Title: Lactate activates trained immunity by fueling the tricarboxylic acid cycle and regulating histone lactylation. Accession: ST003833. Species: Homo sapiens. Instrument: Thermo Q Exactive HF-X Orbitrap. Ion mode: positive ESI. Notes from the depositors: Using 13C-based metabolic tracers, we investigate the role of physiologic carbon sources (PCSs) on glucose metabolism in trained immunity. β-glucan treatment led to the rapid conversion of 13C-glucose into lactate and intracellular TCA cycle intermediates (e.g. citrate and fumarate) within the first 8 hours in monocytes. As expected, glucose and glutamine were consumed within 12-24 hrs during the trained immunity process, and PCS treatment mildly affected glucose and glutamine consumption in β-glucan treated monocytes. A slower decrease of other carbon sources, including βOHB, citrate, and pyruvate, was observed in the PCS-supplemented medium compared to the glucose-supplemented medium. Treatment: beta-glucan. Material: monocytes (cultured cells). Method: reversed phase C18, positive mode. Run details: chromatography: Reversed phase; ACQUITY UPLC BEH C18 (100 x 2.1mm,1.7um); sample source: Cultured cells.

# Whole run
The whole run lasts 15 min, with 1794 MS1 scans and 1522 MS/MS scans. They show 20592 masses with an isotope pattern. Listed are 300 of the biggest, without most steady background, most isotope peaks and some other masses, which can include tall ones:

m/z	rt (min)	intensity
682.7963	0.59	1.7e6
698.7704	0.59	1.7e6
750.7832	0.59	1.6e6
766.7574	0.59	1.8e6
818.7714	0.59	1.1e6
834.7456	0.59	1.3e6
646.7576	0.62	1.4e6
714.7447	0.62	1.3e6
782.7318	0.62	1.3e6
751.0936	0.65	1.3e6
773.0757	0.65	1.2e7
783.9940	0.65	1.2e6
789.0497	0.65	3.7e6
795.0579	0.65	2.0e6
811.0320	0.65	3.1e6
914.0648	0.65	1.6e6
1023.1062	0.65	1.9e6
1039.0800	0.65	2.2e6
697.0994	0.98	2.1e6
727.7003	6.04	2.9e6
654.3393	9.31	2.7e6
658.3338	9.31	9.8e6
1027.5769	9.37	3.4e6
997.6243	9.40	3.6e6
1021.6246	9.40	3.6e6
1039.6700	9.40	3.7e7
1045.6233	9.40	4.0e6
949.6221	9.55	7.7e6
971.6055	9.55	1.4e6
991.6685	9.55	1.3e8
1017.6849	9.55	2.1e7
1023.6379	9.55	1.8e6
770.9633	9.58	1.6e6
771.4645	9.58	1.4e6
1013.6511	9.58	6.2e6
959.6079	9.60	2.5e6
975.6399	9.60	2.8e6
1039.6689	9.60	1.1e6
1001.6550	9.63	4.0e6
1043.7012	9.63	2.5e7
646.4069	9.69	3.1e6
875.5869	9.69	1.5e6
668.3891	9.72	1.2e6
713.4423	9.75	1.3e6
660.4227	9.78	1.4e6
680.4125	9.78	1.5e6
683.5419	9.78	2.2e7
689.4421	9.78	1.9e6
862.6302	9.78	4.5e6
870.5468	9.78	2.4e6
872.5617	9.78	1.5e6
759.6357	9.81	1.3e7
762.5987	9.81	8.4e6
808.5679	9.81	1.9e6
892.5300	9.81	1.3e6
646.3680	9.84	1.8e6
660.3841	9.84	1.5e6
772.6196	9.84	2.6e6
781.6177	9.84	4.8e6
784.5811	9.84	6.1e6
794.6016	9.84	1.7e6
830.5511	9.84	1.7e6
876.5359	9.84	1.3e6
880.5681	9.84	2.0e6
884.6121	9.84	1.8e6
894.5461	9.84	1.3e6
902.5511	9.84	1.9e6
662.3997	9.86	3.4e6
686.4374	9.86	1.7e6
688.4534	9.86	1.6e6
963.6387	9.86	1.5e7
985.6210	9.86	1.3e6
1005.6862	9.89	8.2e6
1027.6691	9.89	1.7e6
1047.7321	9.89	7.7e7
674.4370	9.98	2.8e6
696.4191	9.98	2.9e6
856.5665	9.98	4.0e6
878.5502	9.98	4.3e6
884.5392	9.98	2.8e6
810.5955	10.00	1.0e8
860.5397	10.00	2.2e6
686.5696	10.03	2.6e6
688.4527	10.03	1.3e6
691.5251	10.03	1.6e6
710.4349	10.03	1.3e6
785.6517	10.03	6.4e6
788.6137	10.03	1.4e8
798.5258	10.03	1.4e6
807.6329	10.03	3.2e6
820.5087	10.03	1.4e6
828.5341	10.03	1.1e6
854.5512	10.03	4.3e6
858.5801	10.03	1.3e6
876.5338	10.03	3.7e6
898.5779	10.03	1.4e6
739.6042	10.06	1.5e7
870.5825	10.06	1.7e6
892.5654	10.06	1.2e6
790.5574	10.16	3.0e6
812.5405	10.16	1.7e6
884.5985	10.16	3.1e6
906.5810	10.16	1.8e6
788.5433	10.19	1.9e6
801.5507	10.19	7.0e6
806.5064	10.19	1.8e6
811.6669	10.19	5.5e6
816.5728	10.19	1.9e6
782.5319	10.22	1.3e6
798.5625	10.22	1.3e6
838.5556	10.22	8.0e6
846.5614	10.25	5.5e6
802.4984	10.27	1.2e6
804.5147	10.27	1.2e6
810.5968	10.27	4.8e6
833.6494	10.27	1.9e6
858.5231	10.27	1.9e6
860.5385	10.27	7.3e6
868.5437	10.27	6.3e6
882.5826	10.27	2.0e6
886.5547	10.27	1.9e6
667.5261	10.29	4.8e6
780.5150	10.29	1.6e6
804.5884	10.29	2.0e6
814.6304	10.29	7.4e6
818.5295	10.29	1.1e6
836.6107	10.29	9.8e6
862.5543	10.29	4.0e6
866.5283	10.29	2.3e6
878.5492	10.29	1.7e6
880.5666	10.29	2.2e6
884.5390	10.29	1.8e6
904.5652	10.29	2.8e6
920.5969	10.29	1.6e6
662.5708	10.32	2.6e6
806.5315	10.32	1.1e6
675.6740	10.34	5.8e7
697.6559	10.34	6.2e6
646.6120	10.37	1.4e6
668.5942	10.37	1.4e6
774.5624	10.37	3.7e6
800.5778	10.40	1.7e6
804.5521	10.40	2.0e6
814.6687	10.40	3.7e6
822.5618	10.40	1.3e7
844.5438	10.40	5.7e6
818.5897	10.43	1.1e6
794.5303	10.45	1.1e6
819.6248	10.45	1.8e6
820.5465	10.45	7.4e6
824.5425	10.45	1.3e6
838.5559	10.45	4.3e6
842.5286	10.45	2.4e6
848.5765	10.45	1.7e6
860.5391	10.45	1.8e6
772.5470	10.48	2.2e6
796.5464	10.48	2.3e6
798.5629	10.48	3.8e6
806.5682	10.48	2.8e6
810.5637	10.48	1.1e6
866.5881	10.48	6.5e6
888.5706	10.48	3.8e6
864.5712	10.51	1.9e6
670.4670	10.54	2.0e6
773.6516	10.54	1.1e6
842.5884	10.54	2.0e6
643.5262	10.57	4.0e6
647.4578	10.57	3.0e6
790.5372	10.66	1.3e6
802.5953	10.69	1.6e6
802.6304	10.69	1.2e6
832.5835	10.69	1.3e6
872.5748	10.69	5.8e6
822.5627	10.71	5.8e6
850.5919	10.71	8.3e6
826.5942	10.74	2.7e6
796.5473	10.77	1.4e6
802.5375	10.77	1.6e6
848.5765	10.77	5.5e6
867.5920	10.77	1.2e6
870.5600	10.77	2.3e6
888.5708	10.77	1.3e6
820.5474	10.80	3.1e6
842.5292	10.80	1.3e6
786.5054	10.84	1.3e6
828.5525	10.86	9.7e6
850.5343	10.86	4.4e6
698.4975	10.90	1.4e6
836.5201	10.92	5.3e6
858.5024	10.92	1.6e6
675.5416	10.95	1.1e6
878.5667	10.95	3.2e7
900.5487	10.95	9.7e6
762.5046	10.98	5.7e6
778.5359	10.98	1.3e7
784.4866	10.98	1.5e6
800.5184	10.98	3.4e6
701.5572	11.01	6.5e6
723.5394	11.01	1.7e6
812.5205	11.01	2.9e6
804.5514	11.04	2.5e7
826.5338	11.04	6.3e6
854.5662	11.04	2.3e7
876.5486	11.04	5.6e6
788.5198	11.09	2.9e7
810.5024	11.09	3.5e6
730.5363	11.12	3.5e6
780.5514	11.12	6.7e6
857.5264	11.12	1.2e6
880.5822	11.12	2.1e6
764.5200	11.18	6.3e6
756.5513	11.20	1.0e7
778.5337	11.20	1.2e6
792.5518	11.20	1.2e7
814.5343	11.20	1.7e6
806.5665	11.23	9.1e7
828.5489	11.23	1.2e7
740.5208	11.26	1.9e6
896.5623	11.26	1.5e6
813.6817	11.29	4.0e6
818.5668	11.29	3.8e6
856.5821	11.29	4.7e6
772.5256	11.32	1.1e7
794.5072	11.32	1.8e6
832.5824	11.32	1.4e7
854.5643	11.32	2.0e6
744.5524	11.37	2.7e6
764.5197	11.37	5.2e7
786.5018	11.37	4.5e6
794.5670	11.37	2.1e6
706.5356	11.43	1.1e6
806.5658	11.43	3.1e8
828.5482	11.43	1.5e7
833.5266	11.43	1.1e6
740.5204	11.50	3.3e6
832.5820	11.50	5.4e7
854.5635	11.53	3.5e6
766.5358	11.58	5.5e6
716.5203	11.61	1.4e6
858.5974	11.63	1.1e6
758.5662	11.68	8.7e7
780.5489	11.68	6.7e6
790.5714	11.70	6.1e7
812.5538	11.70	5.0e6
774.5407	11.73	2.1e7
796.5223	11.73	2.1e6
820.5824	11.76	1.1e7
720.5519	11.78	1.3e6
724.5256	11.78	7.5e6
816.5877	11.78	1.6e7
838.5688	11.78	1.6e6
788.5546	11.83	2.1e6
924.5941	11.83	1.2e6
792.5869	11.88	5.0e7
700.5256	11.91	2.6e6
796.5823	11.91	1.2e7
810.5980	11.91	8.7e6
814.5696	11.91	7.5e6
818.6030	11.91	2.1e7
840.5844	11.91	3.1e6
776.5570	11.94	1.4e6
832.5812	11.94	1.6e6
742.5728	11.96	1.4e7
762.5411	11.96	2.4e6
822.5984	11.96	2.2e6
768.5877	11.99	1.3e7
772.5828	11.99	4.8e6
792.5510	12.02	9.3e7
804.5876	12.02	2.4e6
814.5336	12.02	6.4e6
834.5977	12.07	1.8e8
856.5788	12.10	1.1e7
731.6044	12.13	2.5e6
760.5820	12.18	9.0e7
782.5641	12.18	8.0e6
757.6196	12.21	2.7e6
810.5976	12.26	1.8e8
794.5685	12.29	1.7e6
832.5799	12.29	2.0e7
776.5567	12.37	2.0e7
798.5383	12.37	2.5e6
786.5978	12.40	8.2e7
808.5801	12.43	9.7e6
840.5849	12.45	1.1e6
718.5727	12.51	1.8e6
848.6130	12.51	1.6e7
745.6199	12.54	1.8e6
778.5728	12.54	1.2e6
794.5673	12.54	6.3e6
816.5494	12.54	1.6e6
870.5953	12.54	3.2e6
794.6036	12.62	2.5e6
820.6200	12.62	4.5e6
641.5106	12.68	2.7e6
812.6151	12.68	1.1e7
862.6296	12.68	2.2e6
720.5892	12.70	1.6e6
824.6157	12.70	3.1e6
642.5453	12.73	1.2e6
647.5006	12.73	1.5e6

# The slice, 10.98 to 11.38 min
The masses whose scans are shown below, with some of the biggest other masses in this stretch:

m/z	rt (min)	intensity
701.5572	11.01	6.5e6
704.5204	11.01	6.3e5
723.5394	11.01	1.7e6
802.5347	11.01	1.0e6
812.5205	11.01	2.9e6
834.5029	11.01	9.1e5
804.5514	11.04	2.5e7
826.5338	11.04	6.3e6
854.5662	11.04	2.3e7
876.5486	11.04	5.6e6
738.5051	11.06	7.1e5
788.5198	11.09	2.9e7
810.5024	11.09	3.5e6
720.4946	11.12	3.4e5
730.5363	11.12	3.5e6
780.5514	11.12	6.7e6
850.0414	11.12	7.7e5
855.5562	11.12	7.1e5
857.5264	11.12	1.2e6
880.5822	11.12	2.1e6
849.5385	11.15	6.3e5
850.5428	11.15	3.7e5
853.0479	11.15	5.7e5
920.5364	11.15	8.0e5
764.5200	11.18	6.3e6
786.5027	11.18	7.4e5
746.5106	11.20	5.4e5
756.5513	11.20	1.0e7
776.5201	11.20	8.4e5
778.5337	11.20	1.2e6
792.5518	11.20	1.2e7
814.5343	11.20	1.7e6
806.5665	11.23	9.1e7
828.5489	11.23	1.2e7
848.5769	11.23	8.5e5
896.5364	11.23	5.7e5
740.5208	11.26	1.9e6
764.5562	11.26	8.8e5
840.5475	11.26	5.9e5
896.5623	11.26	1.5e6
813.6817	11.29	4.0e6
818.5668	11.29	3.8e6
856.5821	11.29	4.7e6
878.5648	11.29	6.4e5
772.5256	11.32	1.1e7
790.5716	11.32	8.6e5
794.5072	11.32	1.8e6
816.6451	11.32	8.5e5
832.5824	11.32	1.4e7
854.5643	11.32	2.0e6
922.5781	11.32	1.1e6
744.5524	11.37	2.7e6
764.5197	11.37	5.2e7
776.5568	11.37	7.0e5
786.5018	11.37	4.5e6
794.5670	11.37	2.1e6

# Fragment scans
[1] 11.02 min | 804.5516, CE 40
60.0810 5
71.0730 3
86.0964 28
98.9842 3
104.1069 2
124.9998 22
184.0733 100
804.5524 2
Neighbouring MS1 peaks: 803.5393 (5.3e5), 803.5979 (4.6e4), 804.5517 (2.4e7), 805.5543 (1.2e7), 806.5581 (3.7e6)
Level 3: PC 38:7 | C46H78NO8P | [M+H]+. Only the total of carbons and double bonds is known.
Annotated peaks: 804.5524: C46H79NO8P+ precursor | 86.0964: C5H12N+ | 60.0810: C3H10N+

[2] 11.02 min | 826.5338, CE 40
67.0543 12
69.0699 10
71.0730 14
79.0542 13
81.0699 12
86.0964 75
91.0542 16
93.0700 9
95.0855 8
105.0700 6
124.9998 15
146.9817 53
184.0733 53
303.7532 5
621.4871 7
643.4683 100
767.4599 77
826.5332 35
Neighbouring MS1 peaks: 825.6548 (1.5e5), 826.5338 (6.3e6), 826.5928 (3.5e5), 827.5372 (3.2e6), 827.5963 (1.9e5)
Elutes with scan 1, and together they fit one molecule, C46H78NO8P, as [M+H]+ there and [M+Na]+ here. So this ion is probably C46H78NNaO8P+.
Annotated peaks: 826.5332: C46H78NNaO8P+ precursor | 767.4599: C43H69NaO8P+ loss of C3H9N | 146.9817: C2H5NaO4P+ | 105.0700: C8H9+ | 95.0855: C7H11+ | 93.0700: C7H9+ | 91.0542: C7H7+ | 86.0964: C5H12N+ | 81.0699: C6H9+ | 79.0542: C6H7+ | 69.0699: C5H9+ | 67.0543: C5H7+

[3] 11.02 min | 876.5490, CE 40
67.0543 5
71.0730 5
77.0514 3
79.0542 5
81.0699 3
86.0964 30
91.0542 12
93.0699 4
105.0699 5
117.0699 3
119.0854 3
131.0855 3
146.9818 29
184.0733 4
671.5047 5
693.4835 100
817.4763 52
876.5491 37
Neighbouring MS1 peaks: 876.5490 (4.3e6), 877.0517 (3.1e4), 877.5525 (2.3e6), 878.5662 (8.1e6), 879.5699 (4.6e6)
Probably PC 42:10, C50H80NO8P, as [M+Na]+. (p = 0.79).
Annotated peaks: 876.5491: C50H80NNaO8P+ precursor | 817.4763: C47H71NaO8P+ loss of C3H9N | 671.5047: C45H67O4+ | 146.9818: C2H5NaO4P+ | 105.0699: C8H9+ | 93.0699: C7H9+ | 91.0542: C7H7+ | 86.0964: C5H12N+ | 79.0542: C6H7+ | 67.0543: C5H7+

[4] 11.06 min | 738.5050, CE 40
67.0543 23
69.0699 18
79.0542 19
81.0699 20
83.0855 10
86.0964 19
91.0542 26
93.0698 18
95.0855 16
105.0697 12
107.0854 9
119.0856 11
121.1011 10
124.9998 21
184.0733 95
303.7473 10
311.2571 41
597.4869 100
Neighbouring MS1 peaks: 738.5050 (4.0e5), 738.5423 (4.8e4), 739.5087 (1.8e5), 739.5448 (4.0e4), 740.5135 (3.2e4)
Ion formula C41H73NO8P+; adduct and structure open. (p = 0.99). Likely class: Glycerophospholipids.
Annotated peaks: 597.4869: C39H65O4+ | 311.2571: C19H35O3+ | 121.1011: C9H13+ | 119.0856: C9H11+ | 107.0854: C8H11+ | 105.0697: C8H9+ | 95.0855: C7H11+ | 93.0698: C7H9+ | 91.0542: C7H7+ | 86.0964: C5H12N+ | 83.0855: C6H11+ | 81.0699: C6H9+ | 79.0542: C6H7+ | 69.0699: C5H9+ | 67.0543: C5H7+

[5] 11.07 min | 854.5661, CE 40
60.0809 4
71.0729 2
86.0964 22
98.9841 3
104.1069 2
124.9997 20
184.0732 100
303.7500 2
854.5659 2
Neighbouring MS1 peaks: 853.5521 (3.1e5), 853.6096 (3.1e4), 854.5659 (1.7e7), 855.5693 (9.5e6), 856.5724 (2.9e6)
Comes out with scan 3, and the two masses fit one molecule, C50H80NO8P, as [M+Na]+ there and [M+H]+ here. Lipid: PC 42:10 (C50H80NO8P, [M+H]+). Only the total of carbons and double bonds is known.
Annotated peaks: 854.5659: C50H81NO8P+ precursor | 86.0964: C5H12N+ | 60.0809: C3H10N+

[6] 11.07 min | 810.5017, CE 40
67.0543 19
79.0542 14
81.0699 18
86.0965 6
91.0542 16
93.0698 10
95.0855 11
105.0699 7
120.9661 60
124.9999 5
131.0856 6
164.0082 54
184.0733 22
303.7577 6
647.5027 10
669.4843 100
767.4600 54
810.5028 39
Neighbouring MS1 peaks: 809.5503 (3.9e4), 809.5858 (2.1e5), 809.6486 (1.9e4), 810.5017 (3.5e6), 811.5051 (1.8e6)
Best ion formula, uncertain: C45H74NNaO8P+. (p = 0.75). Likely class: Glycerophospholipids.
Annotated peaks: 810.5028: C45H74NNaO8P+ precursor | 767.4600: C43H69NaO8P+ loss of C2H5N | 669.4843: C43H66NaO4+ | 164.0082: C2H8NNaO4P+ | 131.0856: C10H11+ | 105.0699: C8H9+ | 95.0855: C7H11+ | 93.0698: C7H9+ | 91.0542: C7H7+ | 86.0965: C5H12N+ | 81.0699: C6H9+ | 79.0542: C6H7+ | 67.0543: C5H7+

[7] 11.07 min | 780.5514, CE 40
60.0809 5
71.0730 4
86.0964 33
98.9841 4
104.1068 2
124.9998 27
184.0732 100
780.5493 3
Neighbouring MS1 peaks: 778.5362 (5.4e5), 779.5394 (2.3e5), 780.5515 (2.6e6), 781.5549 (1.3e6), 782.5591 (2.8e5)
Level 3: PC 36:5 | C44H78NO8P | [M+H]+. Sum composition; the individual chains are not resolved.
Annotated peaks: 780.5493: C44H79NO8P+ precursor | 98.9841: H4O4P+ | 86.0964: C5H12N+ | 60.0809: C3H10N+

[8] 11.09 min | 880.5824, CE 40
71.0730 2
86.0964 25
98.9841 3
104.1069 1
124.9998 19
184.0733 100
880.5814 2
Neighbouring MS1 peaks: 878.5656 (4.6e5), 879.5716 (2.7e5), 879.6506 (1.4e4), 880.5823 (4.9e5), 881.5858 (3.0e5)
Lipid: PC 44:11 (C52H82NO8P, [M+H]+). Sum composition; the individual chains are not resolved.
Annotated peaks: 880.5814: C52H83NO8P+ precursor | 86.0964: C5H12N+

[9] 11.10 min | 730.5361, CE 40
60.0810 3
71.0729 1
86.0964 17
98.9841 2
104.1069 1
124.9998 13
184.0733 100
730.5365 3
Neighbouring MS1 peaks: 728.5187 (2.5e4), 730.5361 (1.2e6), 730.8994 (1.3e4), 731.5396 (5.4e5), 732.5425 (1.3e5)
Level 3: PC 32:2 | C40H76NO8P | [M+H]+.
Annotated peaks: 730.5365: C40H77NO8P+ precursor | 86.0964: C5H12N+

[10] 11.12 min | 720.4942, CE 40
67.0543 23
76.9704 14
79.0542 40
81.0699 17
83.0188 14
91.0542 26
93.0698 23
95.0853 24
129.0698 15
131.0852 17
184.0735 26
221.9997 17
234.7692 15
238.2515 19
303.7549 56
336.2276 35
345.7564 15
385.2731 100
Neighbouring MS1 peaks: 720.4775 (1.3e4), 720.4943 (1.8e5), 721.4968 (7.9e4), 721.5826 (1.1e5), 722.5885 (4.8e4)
Ion formula C41H71NO7P+; adduct and structure open. (p = 0.94). Likely class: Glycerophospholipids.
Annotated peaks: 131.0852: C10H11+ | 129.0698: C10H9+ | 95.0853: C7H11+ | 93.0698: C7H9+ | 91.0542: C7H7+ | 81.0699: C6H9+ | 79.0542: C6H7+ | 67.0543: C5H7+

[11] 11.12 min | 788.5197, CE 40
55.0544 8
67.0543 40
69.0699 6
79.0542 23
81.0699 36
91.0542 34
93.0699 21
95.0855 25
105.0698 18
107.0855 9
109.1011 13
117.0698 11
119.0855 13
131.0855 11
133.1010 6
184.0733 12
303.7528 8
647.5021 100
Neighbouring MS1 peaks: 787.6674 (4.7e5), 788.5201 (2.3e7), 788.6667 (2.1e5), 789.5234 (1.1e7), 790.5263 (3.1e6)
Ion formula C45H75NO8P+; adduct and structure open. (p = 1.00). Likely class: Glycerophospholipids.
Annotated peaks: 647.5021: C43H67O4+ | 133.1010: C10H13+ | 131.0855: C10H11+ | 119.0855: C9H11+ | 117.0698: C9H9+ | 109.1011: C8H13+ | 107.0855: C8H11+ | 105.0698: C8H9+ | 95.0855: C7H11+ | 93.0699: C7H9+ | 91.0542: C7H7+ | 81.0699: C6H9+ | 79.0542: C6H7+ | 69.0699: C5H9+ | 67.0543: C5H7+ | 55.0544: C4H7+

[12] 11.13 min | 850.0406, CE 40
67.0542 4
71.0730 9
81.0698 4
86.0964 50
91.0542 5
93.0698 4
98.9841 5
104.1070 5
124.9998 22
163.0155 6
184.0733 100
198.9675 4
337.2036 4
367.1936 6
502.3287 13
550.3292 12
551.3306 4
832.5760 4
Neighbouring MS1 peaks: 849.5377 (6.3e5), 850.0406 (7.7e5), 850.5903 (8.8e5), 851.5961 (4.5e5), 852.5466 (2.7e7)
Small ions: 104.1070 C5H14NO+, 91.0542 C7H7+, 86.0964 C5H12N+. The spectrum may be mixed.

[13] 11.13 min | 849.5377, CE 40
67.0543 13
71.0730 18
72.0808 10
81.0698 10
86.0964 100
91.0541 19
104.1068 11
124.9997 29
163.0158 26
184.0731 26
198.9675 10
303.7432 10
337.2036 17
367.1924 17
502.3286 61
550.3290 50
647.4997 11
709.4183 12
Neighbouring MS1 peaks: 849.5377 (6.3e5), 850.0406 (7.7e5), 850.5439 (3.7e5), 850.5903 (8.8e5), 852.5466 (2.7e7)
Likely multiply charged ion. This ion alone may not settle the call. (p = 0.90) The spectrum may be mixed.

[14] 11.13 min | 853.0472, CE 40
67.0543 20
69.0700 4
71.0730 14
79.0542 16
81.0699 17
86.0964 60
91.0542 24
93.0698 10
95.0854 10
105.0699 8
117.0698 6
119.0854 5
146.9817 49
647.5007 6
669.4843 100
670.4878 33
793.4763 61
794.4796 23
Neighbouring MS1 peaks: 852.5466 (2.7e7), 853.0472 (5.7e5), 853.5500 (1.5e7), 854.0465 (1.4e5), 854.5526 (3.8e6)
Small ions: 119.0854 C9H11+, 117.0698 C9H9+, 105.0699 C8H9+, 95.0854 C7H11+, 93.0698 C7H9+, 91.0542 C7H7+, 86.0964 C5H12N+, 81.0699 C6H9+, 79.0542 C6H7+, 67.0543 C5H7+. The spectrum may be mixed.

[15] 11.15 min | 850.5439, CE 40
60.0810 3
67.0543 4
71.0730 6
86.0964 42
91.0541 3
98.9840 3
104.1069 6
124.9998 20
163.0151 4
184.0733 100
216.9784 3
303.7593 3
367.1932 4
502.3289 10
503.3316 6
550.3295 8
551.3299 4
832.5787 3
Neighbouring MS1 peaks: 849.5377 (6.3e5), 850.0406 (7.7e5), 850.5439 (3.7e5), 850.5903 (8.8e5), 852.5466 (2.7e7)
Small ions: 104.1069 C5H14NO+, 86.0964 C5H12N+. The spectrum may be mixed.

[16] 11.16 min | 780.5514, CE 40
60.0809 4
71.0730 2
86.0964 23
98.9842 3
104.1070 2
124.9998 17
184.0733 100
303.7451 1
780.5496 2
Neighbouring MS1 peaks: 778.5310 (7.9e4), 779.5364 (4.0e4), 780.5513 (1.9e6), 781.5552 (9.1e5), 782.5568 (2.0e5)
PC 36:5, C44H78NO8P, [M+H]+; phosphatidylcholine by its class-specific fragments.
Annotated peaks: 780.5496: C44H79NO8P+ precursor | 86.0964: C5H12N+

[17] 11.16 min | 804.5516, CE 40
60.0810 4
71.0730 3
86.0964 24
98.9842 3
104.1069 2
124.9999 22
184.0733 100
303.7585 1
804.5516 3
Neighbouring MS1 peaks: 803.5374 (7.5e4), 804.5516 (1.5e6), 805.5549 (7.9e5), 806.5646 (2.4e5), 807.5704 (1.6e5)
PC 38:7, C46H78NO8P, [M+H]+; phosphatidylcholine by its class-specific fragments. Only the total of carbons and double bonds is known.
Annotated peaks: 804.5516: C46H79NO8P+ precursor | 86.0964: C5H12N+

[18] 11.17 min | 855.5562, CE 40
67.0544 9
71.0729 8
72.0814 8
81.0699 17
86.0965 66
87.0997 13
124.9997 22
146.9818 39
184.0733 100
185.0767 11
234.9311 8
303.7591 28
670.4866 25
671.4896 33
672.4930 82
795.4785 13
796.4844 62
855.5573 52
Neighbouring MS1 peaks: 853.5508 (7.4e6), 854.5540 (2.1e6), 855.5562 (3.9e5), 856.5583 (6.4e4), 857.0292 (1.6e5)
Mass differences fit C3H9N to 796.4844. Small ions: 86.0965 C5H12N+, 81.0699 C6H9+, 72.0814 C4H10N+, 67.0544 C5H7+.

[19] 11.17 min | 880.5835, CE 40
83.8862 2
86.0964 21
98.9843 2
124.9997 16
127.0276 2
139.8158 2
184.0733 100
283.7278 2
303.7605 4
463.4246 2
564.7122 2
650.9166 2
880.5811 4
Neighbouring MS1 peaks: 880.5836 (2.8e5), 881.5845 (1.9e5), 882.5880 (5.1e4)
Lipid: PC 44:11 (C52H82NO8P, [M+H]+). Only the total of carbons and double bonds is known.
Annotated peaks: 880.5811: C52H83NO8P+ precursor | 86.0964: C5H12N+

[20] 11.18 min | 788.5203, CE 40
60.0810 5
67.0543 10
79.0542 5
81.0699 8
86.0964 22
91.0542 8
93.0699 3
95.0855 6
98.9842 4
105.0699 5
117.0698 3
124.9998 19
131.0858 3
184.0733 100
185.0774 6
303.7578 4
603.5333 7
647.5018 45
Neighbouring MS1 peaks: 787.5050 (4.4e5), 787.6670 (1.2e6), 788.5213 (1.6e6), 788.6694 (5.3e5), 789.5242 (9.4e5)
Ion formula C45H75NO8P+; adduct and structure open. A better scan would help confirm this. (p = 0.98).
Annotated peaks: 603.5333: C39H71O4+ | 105.0699: C8H9+ | 95.0855: C7H11+ | 91.0542: C7H7+ | 86.0964: C5H12N+ | 81.0699: C6H9+ | 79.0542: C6H7+ | 67.0543: C5H7+ | 60.0810: C3H10N+

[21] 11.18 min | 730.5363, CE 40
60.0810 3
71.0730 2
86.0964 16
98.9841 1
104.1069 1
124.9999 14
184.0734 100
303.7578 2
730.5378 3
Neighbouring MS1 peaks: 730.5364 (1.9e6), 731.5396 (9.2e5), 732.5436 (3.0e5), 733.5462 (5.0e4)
Level 3: PC 32:2 | C40H76NO8P | [M+H]+.
Annotated peaks: 730.5378: C40H77NO8P+ precursor | 86.0964: C5H12N+

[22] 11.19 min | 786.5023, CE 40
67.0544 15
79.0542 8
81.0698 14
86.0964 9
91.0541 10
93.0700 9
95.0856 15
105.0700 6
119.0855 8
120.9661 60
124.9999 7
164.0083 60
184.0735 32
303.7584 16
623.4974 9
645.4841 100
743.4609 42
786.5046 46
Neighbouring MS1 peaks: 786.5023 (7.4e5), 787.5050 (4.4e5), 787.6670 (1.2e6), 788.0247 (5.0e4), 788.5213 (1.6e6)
Best ion formula, uncertain: C43H74NNaO8P+. (p = 0.59).
Annotated peaks: 786.5046: C43H74NNaO8P+ precursor | 743.4609: C41H69NaO8P+ loss of C2H5N | 645.4841: C41H66NaO4+ | 164.0083: C2H8NNaO4P+ | 119.0855: C9H11+ | 105.0700: C8H9+ | 95.0856: C7H11+ | 93.0700: C7H9+ | 91.0541: C7H7+ | 86.0964: C5H12N+ | 81.0698: C6H9+ | 79.0542: C6H7+ | 67.0544: C5H7+

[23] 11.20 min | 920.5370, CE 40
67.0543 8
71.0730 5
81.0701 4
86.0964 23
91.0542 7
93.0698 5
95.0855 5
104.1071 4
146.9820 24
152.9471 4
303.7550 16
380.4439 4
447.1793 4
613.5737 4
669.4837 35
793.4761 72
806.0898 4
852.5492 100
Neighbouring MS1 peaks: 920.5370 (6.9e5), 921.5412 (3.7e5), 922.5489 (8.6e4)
Small ions: 91.0542 C7H7+, 86.0964 C5H12N+, 67.0543 C5H7+.

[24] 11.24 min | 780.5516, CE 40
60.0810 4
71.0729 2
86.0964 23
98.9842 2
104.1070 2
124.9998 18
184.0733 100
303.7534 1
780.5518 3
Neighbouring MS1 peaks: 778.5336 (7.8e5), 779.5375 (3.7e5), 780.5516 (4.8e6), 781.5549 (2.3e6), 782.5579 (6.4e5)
Fragments are those of a phosphatidylcholine. Mass fits PC 36:5, C44H78NO8P, as [M+H]+. Sum composition; the individual chains are not resolved.
Annotated peaks: 780.5518: C44H79NO8P+ precursor | 86.0964: C5H12N+

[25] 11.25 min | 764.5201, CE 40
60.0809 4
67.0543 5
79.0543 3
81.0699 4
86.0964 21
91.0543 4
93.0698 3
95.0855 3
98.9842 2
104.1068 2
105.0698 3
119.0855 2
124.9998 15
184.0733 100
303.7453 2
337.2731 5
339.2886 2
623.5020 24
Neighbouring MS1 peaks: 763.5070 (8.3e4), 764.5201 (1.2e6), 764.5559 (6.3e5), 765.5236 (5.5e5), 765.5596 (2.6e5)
Ion formula C43H75NO8P+; adduct and structure open. (p = 1.00). Likely class: Glycerophospholipids.
Annotated peaks: 337.2731: C21H37O3+ | 91.0543: C7H7+ | 86.0964: C5H12N+ | 81.0699: C6H9+ | 67.0543: C5H7+ | 60.0809: C3H10N+

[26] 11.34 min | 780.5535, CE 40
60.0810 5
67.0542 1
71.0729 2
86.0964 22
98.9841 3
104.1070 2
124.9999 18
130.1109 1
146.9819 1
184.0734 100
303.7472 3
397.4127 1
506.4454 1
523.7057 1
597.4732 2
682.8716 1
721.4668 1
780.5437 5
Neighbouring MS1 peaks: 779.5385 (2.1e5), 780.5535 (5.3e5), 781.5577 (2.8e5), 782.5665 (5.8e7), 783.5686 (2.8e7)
Fragments are those of a phosphatidylcholine. Mass fits PC 36:5, C44H78NO8P, as [M+H]+.
Annotated peaks: 86.0964: C5H12N+ | 60.0810: C3H10N+

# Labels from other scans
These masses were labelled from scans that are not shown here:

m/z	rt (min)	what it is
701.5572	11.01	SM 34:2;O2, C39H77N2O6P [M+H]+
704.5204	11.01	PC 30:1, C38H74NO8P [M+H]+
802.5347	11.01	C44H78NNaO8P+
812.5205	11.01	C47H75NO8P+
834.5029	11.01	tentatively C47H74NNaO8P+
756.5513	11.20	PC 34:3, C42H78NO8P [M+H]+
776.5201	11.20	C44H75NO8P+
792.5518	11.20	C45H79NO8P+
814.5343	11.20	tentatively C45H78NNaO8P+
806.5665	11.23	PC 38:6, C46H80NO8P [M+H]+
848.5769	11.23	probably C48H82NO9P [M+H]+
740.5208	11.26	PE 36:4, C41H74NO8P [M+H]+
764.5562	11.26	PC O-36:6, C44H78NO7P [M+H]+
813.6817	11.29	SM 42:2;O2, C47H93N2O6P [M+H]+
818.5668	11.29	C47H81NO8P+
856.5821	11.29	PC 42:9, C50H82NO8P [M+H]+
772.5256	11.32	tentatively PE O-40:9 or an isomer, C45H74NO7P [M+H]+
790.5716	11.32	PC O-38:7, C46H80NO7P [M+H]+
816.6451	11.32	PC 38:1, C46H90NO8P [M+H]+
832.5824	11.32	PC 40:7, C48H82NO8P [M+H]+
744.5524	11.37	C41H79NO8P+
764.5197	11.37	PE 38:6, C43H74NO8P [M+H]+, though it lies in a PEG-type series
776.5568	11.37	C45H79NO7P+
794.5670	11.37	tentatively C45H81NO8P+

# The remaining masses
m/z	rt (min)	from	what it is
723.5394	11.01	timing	probably [M+Na]+ of the molecule that gives 701.5572 (SM 34:2;O2)
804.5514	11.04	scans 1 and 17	PC 38:7, C46H78NO8P [M+H]+
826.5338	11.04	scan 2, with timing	probably [M+Na]+ of the molecule that gives 804.5514 (PC 38:7)
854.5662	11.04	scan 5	PC 42:10, C50H80NO8P [M+H]+
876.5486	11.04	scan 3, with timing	probably [M+Na]+ of the molecule that gives 854.5662 (PC 42:10)
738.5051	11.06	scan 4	C41H73NO8P+
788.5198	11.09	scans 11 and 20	C45H75NO8P+
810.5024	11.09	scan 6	tentatively C45H74NNaO8P+
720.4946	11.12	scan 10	C41H71NO7P+, in a PEG-type series, so probably a contaminant
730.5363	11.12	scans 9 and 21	PC 32:2, C40H76NO8P [M+H]+
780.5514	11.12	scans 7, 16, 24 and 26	PC 36:5, C44H78NO8P [M+H]+
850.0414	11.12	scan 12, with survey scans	probably an isotope peak of 849.5385
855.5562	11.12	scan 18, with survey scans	probably an isotope peak of 852.5472
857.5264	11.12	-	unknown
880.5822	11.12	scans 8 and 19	PC 44:11, C52H82NO8P [M+H]+
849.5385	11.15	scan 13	probably a multiply charged ion
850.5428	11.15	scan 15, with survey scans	probably an isotope peak of 849.5385
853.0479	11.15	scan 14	unknown
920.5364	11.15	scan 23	unknown
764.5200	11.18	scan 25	C43H75NO8P+, in a PEG-type series, so probably a contaminant
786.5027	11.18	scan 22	tentatively C43H74NNaO8P+
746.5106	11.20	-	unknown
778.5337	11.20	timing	probably [M+Na]+ of the molecule that gives 756.5513 (PC 34:3)
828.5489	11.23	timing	probably [M+Na]+ of the molecule that gives 806.5665 (PC 38:6)
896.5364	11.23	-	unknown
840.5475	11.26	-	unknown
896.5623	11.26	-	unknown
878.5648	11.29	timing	probably [M+Na]+ of the molecule that gives 856.5821 (PC 42:9)
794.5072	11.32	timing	probably [M+Na]+ of the molecule that gives 772.5256 (tentatively PE O-40:9 or an isomer)
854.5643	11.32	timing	probably [M+Na]+ of the molecule that gives 832.5824 (PC 40:7)
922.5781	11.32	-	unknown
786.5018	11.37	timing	probably [M+Na]+ of the molecule that gives 764.5197 (PE 38:6), though it lies in a PEG-type series

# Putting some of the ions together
- At 11.01 min, 2 masses probably come from one molecule, SM 34:2;O2 (C39H77N2O6P): 701.5572 [M+H]+ and 723.5394 [M+Na]+.
- At 11.04 min, 2 masses probably come from one molecule, PC 38:7 (C46H78NO8P): 804.5514 [M+H]+ and 826.5338 [M+Na]+.
- At 11.04 min, 2 masses probably come from one molecule, PC 42:10 (C50H80NO8P): 854.5662 [M+H]+ and 876.5486 [M+Na]+.
- At 11.20 min, 2 masses probably come from one molecule, PC 34:3 (C42H78NO8P): 756.5513 [M+H]+ and 778.5337 [M+Na]+.
- At 11.23 min, 2 masses probably come from one molecule, PC 38:6 (C46H80NO8P): 806.5665 [M+H]+ and 828.5489 [M+Na]+.
- At 11.29 min, 2 masses probably come from one molecule, PC 42:9 (C50H82NO8P): 856.5821 [M+H]+ and 878.5648 [M+Na]+.
- At 11.32 min, 2 masses probably come from one molecule, PC 40:7 (C48H82NO8P): 832.5824 [M+H]+ and 854.5643 [M+Na]+.
- At 11.32 min, 2 masses probably come from one molecule, tentatively PE O-40:9 or an isomer (C45H74NO7P): 772.5256 [M+H]+ and 794.5072 [M+Na]+.
- At 11.37 min, 2 masses probably come from one molecule, PE 38:6 (C43H74NO8P), though it lies in a PEG-type series: 764.5197 [M+H]+ and 786.5018 [M+Na]+.